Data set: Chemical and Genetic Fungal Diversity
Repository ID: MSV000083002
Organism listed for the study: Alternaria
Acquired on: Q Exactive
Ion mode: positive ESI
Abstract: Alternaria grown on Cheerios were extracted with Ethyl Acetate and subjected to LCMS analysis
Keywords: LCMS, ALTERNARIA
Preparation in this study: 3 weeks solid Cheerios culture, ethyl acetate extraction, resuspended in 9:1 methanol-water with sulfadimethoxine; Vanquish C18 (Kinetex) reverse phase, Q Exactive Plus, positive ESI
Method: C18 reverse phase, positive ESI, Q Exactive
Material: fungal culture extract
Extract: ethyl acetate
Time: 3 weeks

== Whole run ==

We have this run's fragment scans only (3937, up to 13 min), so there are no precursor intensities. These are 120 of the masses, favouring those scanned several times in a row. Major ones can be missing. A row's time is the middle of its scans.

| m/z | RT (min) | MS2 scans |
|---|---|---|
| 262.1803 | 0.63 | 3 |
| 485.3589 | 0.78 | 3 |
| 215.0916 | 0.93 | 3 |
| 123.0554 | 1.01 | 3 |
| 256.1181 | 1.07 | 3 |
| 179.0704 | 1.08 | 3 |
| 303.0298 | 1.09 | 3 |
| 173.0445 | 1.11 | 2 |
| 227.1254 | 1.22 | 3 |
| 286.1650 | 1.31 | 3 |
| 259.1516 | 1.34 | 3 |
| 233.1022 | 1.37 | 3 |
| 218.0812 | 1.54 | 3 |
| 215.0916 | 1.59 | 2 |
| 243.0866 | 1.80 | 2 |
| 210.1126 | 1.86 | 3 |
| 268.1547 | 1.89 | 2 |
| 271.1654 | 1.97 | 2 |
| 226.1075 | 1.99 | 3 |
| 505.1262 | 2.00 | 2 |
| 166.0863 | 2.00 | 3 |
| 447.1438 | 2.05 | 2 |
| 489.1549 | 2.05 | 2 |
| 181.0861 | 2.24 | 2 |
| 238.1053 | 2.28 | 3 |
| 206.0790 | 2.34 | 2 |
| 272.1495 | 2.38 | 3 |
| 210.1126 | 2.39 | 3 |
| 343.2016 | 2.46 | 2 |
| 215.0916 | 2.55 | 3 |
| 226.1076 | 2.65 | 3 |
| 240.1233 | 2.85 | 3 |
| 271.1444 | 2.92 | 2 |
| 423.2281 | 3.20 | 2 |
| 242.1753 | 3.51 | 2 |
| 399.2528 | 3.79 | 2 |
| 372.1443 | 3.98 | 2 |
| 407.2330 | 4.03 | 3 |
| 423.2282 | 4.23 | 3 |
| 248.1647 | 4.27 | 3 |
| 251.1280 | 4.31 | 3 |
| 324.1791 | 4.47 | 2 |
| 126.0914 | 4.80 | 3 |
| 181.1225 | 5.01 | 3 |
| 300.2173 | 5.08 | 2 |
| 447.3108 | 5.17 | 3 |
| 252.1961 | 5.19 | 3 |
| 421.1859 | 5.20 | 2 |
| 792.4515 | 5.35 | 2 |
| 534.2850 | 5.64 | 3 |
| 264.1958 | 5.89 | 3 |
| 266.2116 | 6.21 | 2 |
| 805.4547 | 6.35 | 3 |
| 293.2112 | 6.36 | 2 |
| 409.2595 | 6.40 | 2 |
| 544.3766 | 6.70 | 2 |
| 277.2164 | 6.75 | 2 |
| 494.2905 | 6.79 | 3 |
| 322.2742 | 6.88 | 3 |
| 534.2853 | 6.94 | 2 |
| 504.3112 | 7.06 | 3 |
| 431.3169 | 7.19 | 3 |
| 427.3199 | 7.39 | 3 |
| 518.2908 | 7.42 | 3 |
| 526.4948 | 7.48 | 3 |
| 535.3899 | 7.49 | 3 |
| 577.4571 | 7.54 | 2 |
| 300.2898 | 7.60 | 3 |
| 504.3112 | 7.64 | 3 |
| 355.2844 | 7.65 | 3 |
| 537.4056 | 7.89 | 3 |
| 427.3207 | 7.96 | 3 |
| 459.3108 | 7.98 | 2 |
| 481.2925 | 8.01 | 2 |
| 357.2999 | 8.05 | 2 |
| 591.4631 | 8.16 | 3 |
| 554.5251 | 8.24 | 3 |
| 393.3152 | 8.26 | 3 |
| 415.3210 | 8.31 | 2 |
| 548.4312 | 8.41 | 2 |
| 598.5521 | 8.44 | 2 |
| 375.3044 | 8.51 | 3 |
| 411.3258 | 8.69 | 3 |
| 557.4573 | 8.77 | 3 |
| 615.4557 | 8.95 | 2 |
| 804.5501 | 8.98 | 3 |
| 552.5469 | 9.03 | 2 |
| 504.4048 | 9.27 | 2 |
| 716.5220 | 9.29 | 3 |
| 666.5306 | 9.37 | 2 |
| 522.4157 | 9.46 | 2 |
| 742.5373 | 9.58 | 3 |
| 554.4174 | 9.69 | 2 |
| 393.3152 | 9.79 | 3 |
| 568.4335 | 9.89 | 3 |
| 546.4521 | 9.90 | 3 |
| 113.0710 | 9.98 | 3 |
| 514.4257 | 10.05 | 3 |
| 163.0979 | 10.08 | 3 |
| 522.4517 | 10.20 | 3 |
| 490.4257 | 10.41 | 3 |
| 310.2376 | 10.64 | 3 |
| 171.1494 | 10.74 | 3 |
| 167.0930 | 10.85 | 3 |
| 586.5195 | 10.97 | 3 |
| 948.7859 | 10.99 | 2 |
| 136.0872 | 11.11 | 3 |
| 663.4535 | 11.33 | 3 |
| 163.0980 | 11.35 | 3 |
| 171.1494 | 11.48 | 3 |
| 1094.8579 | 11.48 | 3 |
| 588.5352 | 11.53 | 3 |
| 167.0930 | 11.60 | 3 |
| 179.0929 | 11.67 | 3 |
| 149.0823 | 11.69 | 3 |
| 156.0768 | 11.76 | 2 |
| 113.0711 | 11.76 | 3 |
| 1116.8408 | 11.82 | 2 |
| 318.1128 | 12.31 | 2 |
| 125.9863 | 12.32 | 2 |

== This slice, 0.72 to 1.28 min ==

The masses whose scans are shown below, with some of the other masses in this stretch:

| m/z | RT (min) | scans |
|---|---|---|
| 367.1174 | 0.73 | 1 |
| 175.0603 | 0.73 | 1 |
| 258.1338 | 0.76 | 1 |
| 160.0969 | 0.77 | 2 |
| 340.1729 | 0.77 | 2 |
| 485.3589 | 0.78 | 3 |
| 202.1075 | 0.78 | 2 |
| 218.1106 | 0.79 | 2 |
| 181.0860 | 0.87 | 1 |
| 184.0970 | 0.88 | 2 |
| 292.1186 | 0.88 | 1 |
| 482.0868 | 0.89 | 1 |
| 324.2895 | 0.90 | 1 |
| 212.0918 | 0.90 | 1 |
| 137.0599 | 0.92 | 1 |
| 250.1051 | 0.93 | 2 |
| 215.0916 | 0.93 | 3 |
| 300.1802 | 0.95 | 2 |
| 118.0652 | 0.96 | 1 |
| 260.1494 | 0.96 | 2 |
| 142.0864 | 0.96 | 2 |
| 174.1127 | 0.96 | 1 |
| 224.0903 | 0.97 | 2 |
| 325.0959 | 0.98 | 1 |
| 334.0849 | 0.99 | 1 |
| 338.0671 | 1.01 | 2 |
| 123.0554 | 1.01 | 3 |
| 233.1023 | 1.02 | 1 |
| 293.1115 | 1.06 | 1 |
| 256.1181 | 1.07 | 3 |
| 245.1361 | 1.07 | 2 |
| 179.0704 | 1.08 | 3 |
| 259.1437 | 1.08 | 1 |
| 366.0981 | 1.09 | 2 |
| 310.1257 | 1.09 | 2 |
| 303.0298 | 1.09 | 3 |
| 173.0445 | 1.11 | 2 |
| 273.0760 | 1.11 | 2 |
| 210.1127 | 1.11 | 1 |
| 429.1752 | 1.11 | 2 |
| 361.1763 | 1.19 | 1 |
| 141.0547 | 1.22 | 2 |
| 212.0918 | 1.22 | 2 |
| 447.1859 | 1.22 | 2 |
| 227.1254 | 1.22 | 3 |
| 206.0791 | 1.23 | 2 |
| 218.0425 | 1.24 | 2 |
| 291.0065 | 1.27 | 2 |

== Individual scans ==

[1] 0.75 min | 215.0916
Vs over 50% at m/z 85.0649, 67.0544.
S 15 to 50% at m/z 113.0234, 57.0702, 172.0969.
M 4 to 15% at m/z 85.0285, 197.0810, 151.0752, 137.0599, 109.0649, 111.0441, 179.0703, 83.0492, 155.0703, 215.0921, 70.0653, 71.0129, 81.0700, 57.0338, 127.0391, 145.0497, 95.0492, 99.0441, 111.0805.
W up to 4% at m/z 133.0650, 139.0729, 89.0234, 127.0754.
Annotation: C10H15O5+; most likely C10H14O5 as [M+H]+. No structure assigned. (p = 0.82).
Assigned peaks:
215.0921 precursor
197.0810 C10H13O4+ (loss of H2O)
179.0703 C10H11O3+ (loss of 2 H2O)
155.0703 C8H11O3+ (loss of C2H4O2)
151.0752 C9H11O2+ (loss of CH2O2 + H2O)
145.0497 C6H9O4+ (loss of C4H6O)
137.0599 C8H9O2+ (loss of C2H6O3)
127.0391 C6H7O3+ (loss of C4H8O2)
113.0234 C5H5O3+
111.0805 C7H11O+
111.0441 C6H7O2+
109.0649 C7H9O+
99.0441 C5H7O2+
95.0492 C6H7O+
85.0649 C5H9O+
85.0285 C4H5O2+
83.0492 C5H7O+
81.0700 C6H9+
71.0129 C3H3O2+
67.0544 C5H7+
57.0702 C4H9+
57.0338 C3H5O+
Candidates for C10H14O5 [M+H]+, with the chance of each:
Decarestrictine B, CC1CC2OC2C(O)CC(=O)CC(=O)O1 20%
none of these 80%

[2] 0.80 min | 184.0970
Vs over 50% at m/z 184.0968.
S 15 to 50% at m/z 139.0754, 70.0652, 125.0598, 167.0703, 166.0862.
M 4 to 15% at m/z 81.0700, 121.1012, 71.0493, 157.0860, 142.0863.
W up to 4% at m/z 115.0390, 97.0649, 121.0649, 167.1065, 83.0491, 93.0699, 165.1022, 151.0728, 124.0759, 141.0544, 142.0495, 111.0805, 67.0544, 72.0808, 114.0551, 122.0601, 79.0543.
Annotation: C9H14NO3+; most likely C9H13NO3 as [M+H]+. No structure assigned. (p = 0.90).
Assigned peaks:
184.0968 precursor
167.0703 C9H11O3+ (loss of NH3)
166.0862 C9H12NO2+ (loss of H2O)
157.0860 C8H13O3+ (loss of HCN)
142.0863 C7H12NO2+ (loss of C2H2O)
142.0495 C6H8NO3+ (loss of C3H6)
141.0544 C7H9O3+ (loss of C2H5N)
139.0754 C8H11O2+ (loss of CH3NO)
125.0598 C7H9O2+ (loss of C2H5NO)
124.0759 C7H10NO+ (loss of C2H4O2)
122.0601 C7H8NO+ (loss of C2H6O2)
121.0649 C8H9O+ (loss of CH5NO2)
115.0390 C5H7O3+ (loss of C4H7N)
114.0551 C5H8NO2+ (loss of C4H6O)
111.0805 C7H11O+ (loss of C2H3NO2)
97.0649 C6H9O+ (loss of C3H5NO2)
93.0699 C7H9+ (loss of C2H5NO3)
83.0491 C5H7O+
81.0700 C6H9+
79.0543 C6H7+
72.0808 C4H10N+
71.0493 C4H7O+
70.0652 C4H8N+
67.0544 C5H7+
Candidates for C9H13NO3 [M+H]+, with the chance of each:
3-Aipta, CC(=O)C1=C(O)C(C(C)C)NC1=O 19%
none of these 81%

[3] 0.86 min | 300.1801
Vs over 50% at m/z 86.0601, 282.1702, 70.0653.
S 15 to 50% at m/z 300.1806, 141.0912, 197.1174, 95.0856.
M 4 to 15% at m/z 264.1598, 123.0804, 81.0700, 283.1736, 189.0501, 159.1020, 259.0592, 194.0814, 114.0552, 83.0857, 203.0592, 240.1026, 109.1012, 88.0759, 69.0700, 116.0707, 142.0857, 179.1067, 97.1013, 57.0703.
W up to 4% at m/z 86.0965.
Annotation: Composition C15H26NO5+; not identified further. (p = 0.99).
Assigned peaks:
300.1806 precursor
282.1702 C15H24NO4+ (loss of H2O)
264.1598 C15H22NO3+ (loss of 2 H2O)
197.1174 C11H17O3+
179.1067 C11H15O2+
159.1020 C8H15O3+
142.0857 C7H12NO2+
141.0912 C8H13O2+
123.0804 C8H11O+
116.0707 C5H10NO2+
114.0552 C5H8NO2+
109.1012 C8H13+
97.1013 C7H13+
95.0856 C7H11+
88.0759 C4H10NO+
86.0601 C4H8NO+
83.0857 C6H11+
81.0700 C6H9+
70.0653 C4H8N+
69.0700 C5H9+
57.0703 C4H9+

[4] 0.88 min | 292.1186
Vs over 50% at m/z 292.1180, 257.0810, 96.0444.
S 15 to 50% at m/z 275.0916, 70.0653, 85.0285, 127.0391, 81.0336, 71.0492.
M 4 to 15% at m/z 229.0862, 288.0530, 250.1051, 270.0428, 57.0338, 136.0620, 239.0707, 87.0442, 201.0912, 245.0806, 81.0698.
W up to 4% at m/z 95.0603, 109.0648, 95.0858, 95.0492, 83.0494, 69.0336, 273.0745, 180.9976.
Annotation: Ion formula probably C15H18NO5+. (p = 0.76).
Assigned peaks:
292.1180 precursor
275.0916 C15H15O5+ (loss of NH3)
257.0810 C15H13O4+ (loss of H2O + NH3)
245.0806 C14H13O4+ (loss of CH5NO)
239.0707 C15H11O3+ (loss of 2 H2O + NH3)
229.0862 C14H13O3+ (loss of CH5NO2)
201.0912 C13H13O2+ (loss of C2H5NO3)
127.0391 C6H7O3+
109.0648 C7H9O+
96.0444 C5H6NO+
95.0858 C7H11+
95.0492 C6H7O+
87.0442 C4H7O2+
85.0285 C4H5O2+
83.0494 C5H7O+
81.0698 C6H9+
81.0336 C5H5O+
71.0492 C4H7O+
70.0653 C4H8N+
69.0336 C4H5O+
57.0338 C3H5O+

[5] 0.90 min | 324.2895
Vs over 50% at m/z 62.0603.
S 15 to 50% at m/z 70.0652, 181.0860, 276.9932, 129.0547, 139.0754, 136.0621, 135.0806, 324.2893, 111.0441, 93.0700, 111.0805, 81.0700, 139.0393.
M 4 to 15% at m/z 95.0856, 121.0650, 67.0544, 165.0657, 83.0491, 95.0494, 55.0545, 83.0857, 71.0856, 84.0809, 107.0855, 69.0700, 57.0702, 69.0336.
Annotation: Fragments are those of a N-acylethanolamine. Mass fits NAE 18:2, C20H37NO2, as [M+H]+.
Assigned peaks:
324.2893 precursor
139.0754 C8H11O2+
135.0806 C9H11O+
121.0650 C8H9O+
111.0805 C7H11O+
111.0441 C6H7O2+
107.0855 C8H11+
95.0856 C7H11+
95.0494 C6H7O+
93.0700 C7H9+
84.0809 C5H10N+
83.0857 C6H11+
83.0491 C5H7O+
81.0700 C6H9+
71.0856 C5H11+
70.0652 C4H8N+
69.0700 C5H9+
69.0336 C4H5O+
67.0544 C5H7+
62.0603 C2H8NO+
57.0702 C4H9+
55.0545 C4H7+

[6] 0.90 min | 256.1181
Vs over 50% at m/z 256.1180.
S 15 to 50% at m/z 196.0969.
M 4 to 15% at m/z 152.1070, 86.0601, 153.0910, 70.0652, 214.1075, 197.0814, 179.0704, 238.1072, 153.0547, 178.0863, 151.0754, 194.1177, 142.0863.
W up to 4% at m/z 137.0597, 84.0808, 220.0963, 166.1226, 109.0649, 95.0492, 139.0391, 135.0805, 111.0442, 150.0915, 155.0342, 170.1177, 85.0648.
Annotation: Composition C12H18NO5+; not identified further. (p = 0.99).
Assigned peaks:
256.1180 precursor
238.1072 C12H16NO4+ (loss of H2O)
220.0963 C12H14NO3+ (loss of 2 H2O)
214.1075 C10H16NO4+ (loss of C2H2O)
197.0814 C10H13O4+ (loss of C2H5NO)
196.0969 C10H14NO3+ (loss of C2H4O2)
194.1177 C11H16NO2+ (loss of CH2O3)
179.0704 C10H11O3+ (loss of C2H7NO2)
178.0863 C10H12NO2+ (loss of C2H6O3)
170.1177 C9H16NO2+ (loss of C3H2O3)
166.1226 C10H16NO+ (loss of C2H2O4)
155.0342 C7H7O4+
153.0910 C9H13O2+
153.0547 C8H9O3+
152.1070 C9H14NO+
151.0754 C9H11O2+
150.0915 C9H12NO+
142.0863 C7H12NO2+
139.0391 C7H7O3+
137.0597 C8H9O2+
135.0805 C9H11O+
111.0442 C6H7O2+
109.0649 C7H9O+
95.0492 C6H7O+
86.0601 C4H8NO+
85.0648 C5H9O+
84.0808 C5H10N+
70.0652 C4H8N+

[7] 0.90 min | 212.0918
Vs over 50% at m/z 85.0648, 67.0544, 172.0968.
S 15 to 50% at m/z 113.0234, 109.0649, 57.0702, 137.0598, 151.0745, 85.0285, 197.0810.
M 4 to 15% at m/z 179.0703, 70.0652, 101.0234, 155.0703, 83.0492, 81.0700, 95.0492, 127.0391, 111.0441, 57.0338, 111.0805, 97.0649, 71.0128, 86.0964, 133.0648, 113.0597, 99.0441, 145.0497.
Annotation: Composition C10H14NO4+; not identified further. (p = 0.92).
Assigned peaks:
155.0703 C8H11O3+ (loss of C2H3NO)
151.0745 C9H11O2+ (loss of CH3NO2)
145.0497 C6H9O4+ (loss of C4H5N)
137.0598 C8H9O2+ (loss of C2H5NO2)
133.0648 C9H9O+ (loss of CH5NO3)
127.0391 C6H7O3+ (loss of C4H7NO)
113.0597 C6H9O2+ (loss of C4H5NO2)
113.0234 C5H5O3+ (loss of C5H9NO)
111.0805 C7H11O+
111.0441 C6H7O2+
109.0649 C7H9O+
101.0234 C4H5O3+
99.0441 C5H7O2+
97.0649 C6H9O+
95.0492 C6H7O+
85.0648 C5H9O+
85.0285 C4H5O2+
83.0492 C5H7O+
81.0700 C6H9+
71.0128 C3H3O2+
70.0652 C4H8N+
67.0544 C5H7+
57.0702 C4H9+
57.0338 C3H5O+

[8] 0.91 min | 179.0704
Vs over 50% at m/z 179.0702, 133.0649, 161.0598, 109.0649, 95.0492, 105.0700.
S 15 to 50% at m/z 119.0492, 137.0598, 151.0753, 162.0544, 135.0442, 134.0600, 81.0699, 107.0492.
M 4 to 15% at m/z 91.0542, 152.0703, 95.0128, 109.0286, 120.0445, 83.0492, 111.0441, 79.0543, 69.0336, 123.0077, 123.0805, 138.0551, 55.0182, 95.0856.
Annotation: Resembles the [M+H]+ spectrum of 2-(hydroxymethyl)benzoic acid (O=C(O)c1ccccc1CO, m/z 153.0546); the precursor differs by +C2H2. (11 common, 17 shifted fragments) That gives C10H10O3 ([M+H]+). The scaffold is a hypothesis.
Assigned peaks:
179.0702 precursor
161.0598 C10H9O2+ (loss of H2O)
151.0753 C9H11O2+ (loss of CO)
137.0598 C8H9O2+ (loss of C2H2O)
135.0442 C8H7O2+ (loss of C2H4O)
133.0649 C9H9O+ (loss of CH2O2)
123.0805 C8H11O+ (loss of C2O2)
119.0492 C8H7O+ (loss of C2H4O2)
111.0441 C6H7O2+ (loss of C4H4O)
109.0649 C7H9O+ (loss of C3H2O2)
109.0286 C6H5O2+ (loss of C4H6O)
107.0492 C7H7O+ (loss of C3H4O2)
105.0700 C8H9+ (loss of C2H2O3)
95.0856 C7H11+ (loss of C3O3)
95.0492 C6H7O+ (loss of C4H4O2)
95.0128 C5H3O2+ (loss of C5H8O)
91.0542 C7H7+ (loss of C3H4O3)
83.0492 C5H7O+ (loss of C5H4O2)
81.0699 C6H9+ (loss of C4H2O3)
79.0543 C6H7+
69.0336 C4H5O+
55.0182 C3H3O+

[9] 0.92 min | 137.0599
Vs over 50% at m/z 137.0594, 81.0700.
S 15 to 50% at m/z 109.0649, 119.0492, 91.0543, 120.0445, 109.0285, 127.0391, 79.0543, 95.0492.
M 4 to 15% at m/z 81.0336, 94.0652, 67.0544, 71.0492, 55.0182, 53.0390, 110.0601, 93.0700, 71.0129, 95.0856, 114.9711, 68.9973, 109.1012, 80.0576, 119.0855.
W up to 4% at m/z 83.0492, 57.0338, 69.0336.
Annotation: Composition C8H9O2+; not identified further. (p = 1.00).
Assigned peaks:
137.0594 precursor
119.0492 C8H7O+ (loss of H2O)
109.0649 C7H9O+ (loss of CO)
109.0285 C6H5O2+ (loss of C2H4)
95.0492 C6H7O+ (loss of C2H2O)
93.0700 C7H9+ (loss of CO2)
91.0543 C7H7+ (loss of CH2O2)
83.0492 C5H7O+ (loss of C3H2O)
81.0700 C6H9+ (loss of C2O2)
81.0336 C5H5O+ (loss of C3H4O)
79.0543 C6H7+ (loss of C2H2O2)
71.0492 C4H7O+ (loss of C4H2O)
71.0129 C3H3O2+ (loss of C5H6)
69.0336 C4H5O+ (loss of C4H4O)
68.9973 C3HO2+ (loss of C5H8)
67.0544 C5H7+ (loss of C3H2O2)
57.0338 C3H5O+ (loss of C5H4O)
55.0182 C3H3O+ (loss of C5H6O)
53.0390 C4H5+ (loss of C4H4O2)

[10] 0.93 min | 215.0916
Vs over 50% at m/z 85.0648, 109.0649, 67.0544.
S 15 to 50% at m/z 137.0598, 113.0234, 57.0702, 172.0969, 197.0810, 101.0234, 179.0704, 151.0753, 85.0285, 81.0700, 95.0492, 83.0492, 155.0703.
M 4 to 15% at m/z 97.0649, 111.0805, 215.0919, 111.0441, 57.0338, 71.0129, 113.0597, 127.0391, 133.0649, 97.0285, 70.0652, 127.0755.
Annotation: C10H15O5+; most likely C10H14O5 as [M+H]+. No structure assigned. (p = 0.82).
Assigned peaks:
215.0919 precursor
197.0810 C10H13O4+ (loss of H2O)
179.0704 C10H11O3+ (loss of 2 H2O)
155.0703 C8H11O3+ (loss of C2H4O2)
151.0753 C9H11O2+ (loss of CH2O2 + H2O)
137.0598 C8H9O2+ (loss of C2H6O3)
133.0649 C9H9O+
127.0755 C7H11O2+ (loss of C3H4O3)
127.0391 C6H7O3+ (loss of C4H8O2)
113.0597 C6H9O2+
113.0234 C5H5O3+
111.0805 C7H11O+
111.0441 C6H7O2+
109.0649 C7H9O+
101.0234 C4H5O3+
97.0649 C6H9O+
97.0285 C5H5O2+
95.0492 C6H7O+
85.0648 C5H9O+
85.0285 C4H5O2+
83.0492 C5H7O+
81.0700 C6H9+
71.0129 C3H3O2+
67.0544 C5H7+
57.0702 C4H9+
57.0338 C3H5O+
Candidates for C10H14O5 [M+H]+, with the chance of each:
Decarestrictine B, CC1CC2OC2C(O)CC(=O)CC(=O)O1 20%
none of these 80%

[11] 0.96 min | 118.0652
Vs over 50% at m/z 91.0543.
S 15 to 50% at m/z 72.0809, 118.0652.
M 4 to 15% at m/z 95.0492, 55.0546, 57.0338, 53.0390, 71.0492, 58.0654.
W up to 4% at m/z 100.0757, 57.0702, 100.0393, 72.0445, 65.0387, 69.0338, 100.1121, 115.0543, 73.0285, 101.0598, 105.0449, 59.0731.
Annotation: Composition C8H8N+; not identified further. (p = 1.00).
Assigned peaks:
118.0652 precursor
91.0543 C7H7+ (loss of HCN)
53.0390 C4H5+ (loss of C4H3N)

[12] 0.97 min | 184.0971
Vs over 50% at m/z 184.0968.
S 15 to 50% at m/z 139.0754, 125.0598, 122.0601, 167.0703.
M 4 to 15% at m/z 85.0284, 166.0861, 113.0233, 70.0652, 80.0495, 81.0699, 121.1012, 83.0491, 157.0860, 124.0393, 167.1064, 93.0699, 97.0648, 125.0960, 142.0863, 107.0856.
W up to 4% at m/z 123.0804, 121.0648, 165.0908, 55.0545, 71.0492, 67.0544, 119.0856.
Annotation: Composition C9H14NO3+; not identified further. (p = 1.00).
Assigned peaks:
184.0968 precursor
167.0703 C9H11O3+ (loss of NH3)
166.0861 C9H12NO2+ (loss of H2O)
157.0860 C8H13O3+ (loss of HCN)
142.0863 C7H12NO2+ (loss of C2H2O)
139.0754 C8H11O2+ (loss of CH3NO)
125.0960 C8H13O+ (loss of CHNO2)
125.0598 C7H9O2+ (loss of C2H5NO)
124.0393 C6H6NO2+ (loss of C3H8O)
123.0804 C8H11O+ (loss of CH3NO2)
122.0601 C7H8NO+ (loss of C2H6O2)
121.0648 C8H9O+ (loss of CH5NO2)
113.0233 C5H5O3+ (loss of C4H9N)
107.0856 C8H11+ (loss of CH3NO3)
97.0648 C6H9O+ (loss of C3H5NO2)
93.0699 C7H9+ (loss of C2H5NO3)
85.0284 C4H5O2+ (loss of C5H9NO)
83.0491 C5H7O+
81.0699 C6H9+
80.0495 C5H6N+
71.0492 C4H7O+
70.0652 C4H8N+
67.0544 C5H7+
55.0545 C4H7+

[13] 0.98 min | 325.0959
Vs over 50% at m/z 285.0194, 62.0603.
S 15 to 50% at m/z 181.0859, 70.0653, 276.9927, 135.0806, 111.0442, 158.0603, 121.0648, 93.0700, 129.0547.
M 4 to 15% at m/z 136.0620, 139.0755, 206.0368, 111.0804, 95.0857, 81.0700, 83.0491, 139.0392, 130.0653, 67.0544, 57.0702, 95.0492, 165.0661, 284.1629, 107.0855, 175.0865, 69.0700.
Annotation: Fragments with one fitting formula: 139.0755 C8H11O2+, 139.0392 C7H7O3+, 135.0806 C9H11O+, 130.0653 C9H8N+, 129.0547 C6H9O3+, 121.0648 C8H9O+, 111.0804 C7H11O+, 111.0442 C6H7O2+, 107.0855 C8H11+, 95.0857 C7H11+, 95.0492 C6H7O+, 93.0700 C7H9+, 83.0491 C5H7O+, 81.0700 C6H9+, 70.0653 C4H8N+, 69.0700 C5H9+, 67.0544 C5H7+, 62.0603 C2H8NO+, 57.0702 C4H9+. Often a marker: 70.0653 (proline immonium); isomers are possible. Formula: undetermined. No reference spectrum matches.

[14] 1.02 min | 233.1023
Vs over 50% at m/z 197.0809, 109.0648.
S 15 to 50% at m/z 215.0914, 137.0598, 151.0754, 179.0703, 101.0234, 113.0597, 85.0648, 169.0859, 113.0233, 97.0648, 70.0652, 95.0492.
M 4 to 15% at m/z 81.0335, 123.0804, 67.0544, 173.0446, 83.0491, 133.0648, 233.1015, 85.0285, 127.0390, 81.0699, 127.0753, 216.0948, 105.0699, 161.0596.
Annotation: C10H17O6+ fits the precursor's mass; [M+H]+ of C10H16O6. Structure not assigned.
Assigned peaks:
233.1015 precursor
215.0914 C10H15O5+ (loss of H2O)
197.0809 C10H13O4+ (loss of 2 H2O)
179.0703 C10H11O3+ (loss of 3 H2O)
173.0446 C7H9O5+ (loss of C3H8O)
169.0859 C9H13O3+ (loss of CH2O2 + H2O)
161.0596 C10H9O2+
151.0754 C9H11O2+
137.0598 C8H9O2+
133.0648 C9H9O+
127.0753 C7H11O2+
127.0390 C6H7O3+
123.0804 C8H11O+
113.0597 C6H9O2+
113.0233 C5H5O3+
109.0648 C7H9O+
105.0699 C8H9+
101.0234 C4H5O3+
97.0648 C6H9O+
95.0492 C6H7O+
85.0648 C5H9O+
85.0285 C4H5O2+
83.0491 C5H7O+
81.0699 C6H9+
81.0335 C5H5O+
67.0544 C5H7+

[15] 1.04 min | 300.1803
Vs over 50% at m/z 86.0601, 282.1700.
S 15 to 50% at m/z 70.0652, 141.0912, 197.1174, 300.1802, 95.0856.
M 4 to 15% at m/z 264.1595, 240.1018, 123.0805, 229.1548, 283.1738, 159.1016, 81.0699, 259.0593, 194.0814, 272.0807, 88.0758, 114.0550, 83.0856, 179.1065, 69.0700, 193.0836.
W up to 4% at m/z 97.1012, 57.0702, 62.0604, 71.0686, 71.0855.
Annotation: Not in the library, but it fragments like *N1C=CCC1 with * = one 11:1;O3 acyl chain offset by +15.9949 = +O. (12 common, 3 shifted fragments) Formula C15H25NO5, [M+H]+. The link is tentative.
Assigned peaks:
300.1802 precursor
282.1700 C15H24NO4+ (loss of H2O)
264.1595 C15H22NO3+ (loss of 2 H2O)
197.1174 C11H17O3+
179.1065 C11H15O2+
159.1016 C8H15O3+
141.0912 C8H13O2+
123.0805 C8H11O+
95.0856 C7H11+
88.0758 C4H10NO+
86.0601 C4H8NO+
81.0699 C6H9+
70.0652 C4H8N+
69.0700 C5H9+

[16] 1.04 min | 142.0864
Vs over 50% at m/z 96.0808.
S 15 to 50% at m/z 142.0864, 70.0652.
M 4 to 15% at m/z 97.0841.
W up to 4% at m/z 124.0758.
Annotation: Composition C7H12NO2+; not identified further. (p = 0.99).
Assigned peaks:
142.0864 precursor
96.0808 C6H10N+ (loss of CH2O2)
70.0652 C4H8N+ (loss of C3H4O2)

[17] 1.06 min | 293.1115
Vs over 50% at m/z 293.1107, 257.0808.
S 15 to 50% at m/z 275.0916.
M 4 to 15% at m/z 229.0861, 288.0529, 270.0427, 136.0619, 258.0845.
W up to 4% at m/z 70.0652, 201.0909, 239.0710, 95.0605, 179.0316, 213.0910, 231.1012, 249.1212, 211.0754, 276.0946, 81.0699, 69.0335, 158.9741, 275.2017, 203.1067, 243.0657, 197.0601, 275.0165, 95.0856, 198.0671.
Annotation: Fragments with one fitting formula: 136.0619 C5H6N5+, 95.0605 C5H7N2+, 70.0652 C4H8N+. Formula: undetermined. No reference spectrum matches.

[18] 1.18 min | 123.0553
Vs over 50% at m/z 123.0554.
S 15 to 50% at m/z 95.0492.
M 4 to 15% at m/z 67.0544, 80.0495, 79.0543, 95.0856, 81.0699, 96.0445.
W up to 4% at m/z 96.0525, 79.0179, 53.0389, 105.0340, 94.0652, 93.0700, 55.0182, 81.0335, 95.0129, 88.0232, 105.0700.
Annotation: Composition C6H7N2O+; not identified further.

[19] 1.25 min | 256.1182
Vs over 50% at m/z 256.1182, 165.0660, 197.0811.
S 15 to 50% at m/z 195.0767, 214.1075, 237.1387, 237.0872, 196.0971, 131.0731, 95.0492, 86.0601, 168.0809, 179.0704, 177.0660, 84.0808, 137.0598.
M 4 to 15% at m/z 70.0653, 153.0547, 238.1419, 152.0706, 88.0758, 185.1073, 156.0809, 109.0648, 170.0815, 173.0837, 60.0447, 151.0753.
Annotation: Composition C12H18NO5+; not identified further. This scan alone may not settle the call. (p = 0.95).
Assigned peaks:
256.1182 precursor
214.1075 C10H16NO4+ (loss of C2H2O)
197.0811 C10H13O4+ (loss of C2H5NO)
196.0971 C10H14NO3+ (loss of C2H4O2)
179.0704 C10H11O3+ (loss of C2H7NO2)
173.0837 C11H11NO+•
170.0815 C8H12NO3+ (loss of C4H6O2)
156.0809 C11H10N+
153.0547 C8H9O3+
152.0706 C8H10NO2+
151.0753 C9H11O2+
137.0598 C8H9O2+
131.0731 C9H9N+•
109.0648 C7H9O+
95.0492 C6H7O+
88.0758 C4H10NO+
86.0601 C4H8NO+
84.0808 C5H10N+
70.0653 C4H8N+
60.0447 C2H6NO+

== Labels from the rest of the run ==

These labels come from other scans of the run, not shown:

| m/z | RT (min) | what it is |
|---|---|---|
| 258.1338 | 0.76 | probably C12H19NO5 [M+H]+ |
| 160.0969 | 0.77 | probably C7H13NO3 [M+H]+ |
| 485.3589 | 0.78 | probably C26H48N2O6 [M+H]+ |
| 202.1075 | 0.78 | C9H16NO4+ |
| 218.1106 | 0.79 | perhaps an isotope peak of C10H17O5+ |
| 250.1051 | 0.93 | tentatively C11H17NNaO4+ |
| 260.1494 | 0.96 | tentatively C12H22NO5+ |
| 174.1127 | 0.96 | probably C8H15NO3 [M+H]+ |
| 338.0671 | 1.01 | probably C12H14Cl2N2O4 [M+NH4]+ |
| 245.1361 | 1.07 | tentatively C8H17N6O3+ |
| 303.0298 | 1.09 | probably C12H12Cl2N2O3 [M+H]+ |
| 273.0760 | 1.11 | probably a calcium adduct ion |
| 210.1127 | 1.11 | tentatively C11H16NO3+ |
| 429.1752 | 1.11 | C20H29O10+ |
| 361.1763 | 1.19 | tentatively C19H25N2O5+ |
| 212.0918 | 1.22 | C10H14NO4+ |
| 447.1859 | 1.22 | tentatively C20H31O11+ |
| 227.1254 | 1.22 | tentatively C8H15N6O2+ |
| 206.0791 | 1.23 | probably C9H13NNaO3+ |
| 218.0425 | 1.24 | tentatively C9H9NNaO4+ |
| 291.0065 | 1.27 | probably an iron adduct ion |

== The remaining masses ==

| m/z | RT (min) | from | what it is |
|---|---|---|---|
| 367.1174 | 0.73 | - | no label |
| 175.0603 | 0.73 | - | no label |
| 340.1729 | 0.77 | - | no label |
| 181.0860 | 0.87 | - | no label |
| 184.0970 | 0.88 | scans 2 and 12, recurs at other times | probably C9H13NO3 [M+H]+ (perhaps background, or a peak's tail) |
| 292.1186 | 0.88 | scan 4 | tentatively C15H18NO5+ |
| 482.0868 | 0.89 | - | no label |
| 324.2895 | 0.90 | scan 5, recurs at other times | NAE 18:2, C20H37NO2 [M+H]+ (perhaps background, or a peak's tail) |
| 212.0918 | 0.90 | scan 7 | C10H14NO4+ |
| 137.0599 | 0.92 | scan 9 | C8H9O2+ |
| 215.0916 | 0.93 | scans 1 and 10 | probably C10H14O5 [M+H]+ |
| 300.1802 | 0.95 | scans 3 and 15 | probably C15H25NO5 [M+H]+ |
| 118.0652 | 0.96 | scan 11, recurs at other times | C8H8N+ (perhaps background, or a peak's tail) |
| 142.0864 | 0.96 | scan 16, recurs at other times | C7H12NO2+ (perhaps background, or a peak's tail) |
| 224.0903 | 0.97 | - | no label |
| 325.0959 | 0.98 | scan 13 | no label |
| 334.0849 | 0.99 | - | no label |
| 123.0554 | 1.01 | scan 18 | probably C6H7N2O+ |
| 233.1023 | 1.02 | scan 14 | probably C10H16O6 [M+H]+ |
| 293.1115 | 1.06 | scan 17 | no label |
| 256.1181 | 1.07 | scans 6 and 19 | C12H18NO5+ |
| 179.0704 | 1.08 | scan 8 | probably C10H10O3 [M+H]+ |
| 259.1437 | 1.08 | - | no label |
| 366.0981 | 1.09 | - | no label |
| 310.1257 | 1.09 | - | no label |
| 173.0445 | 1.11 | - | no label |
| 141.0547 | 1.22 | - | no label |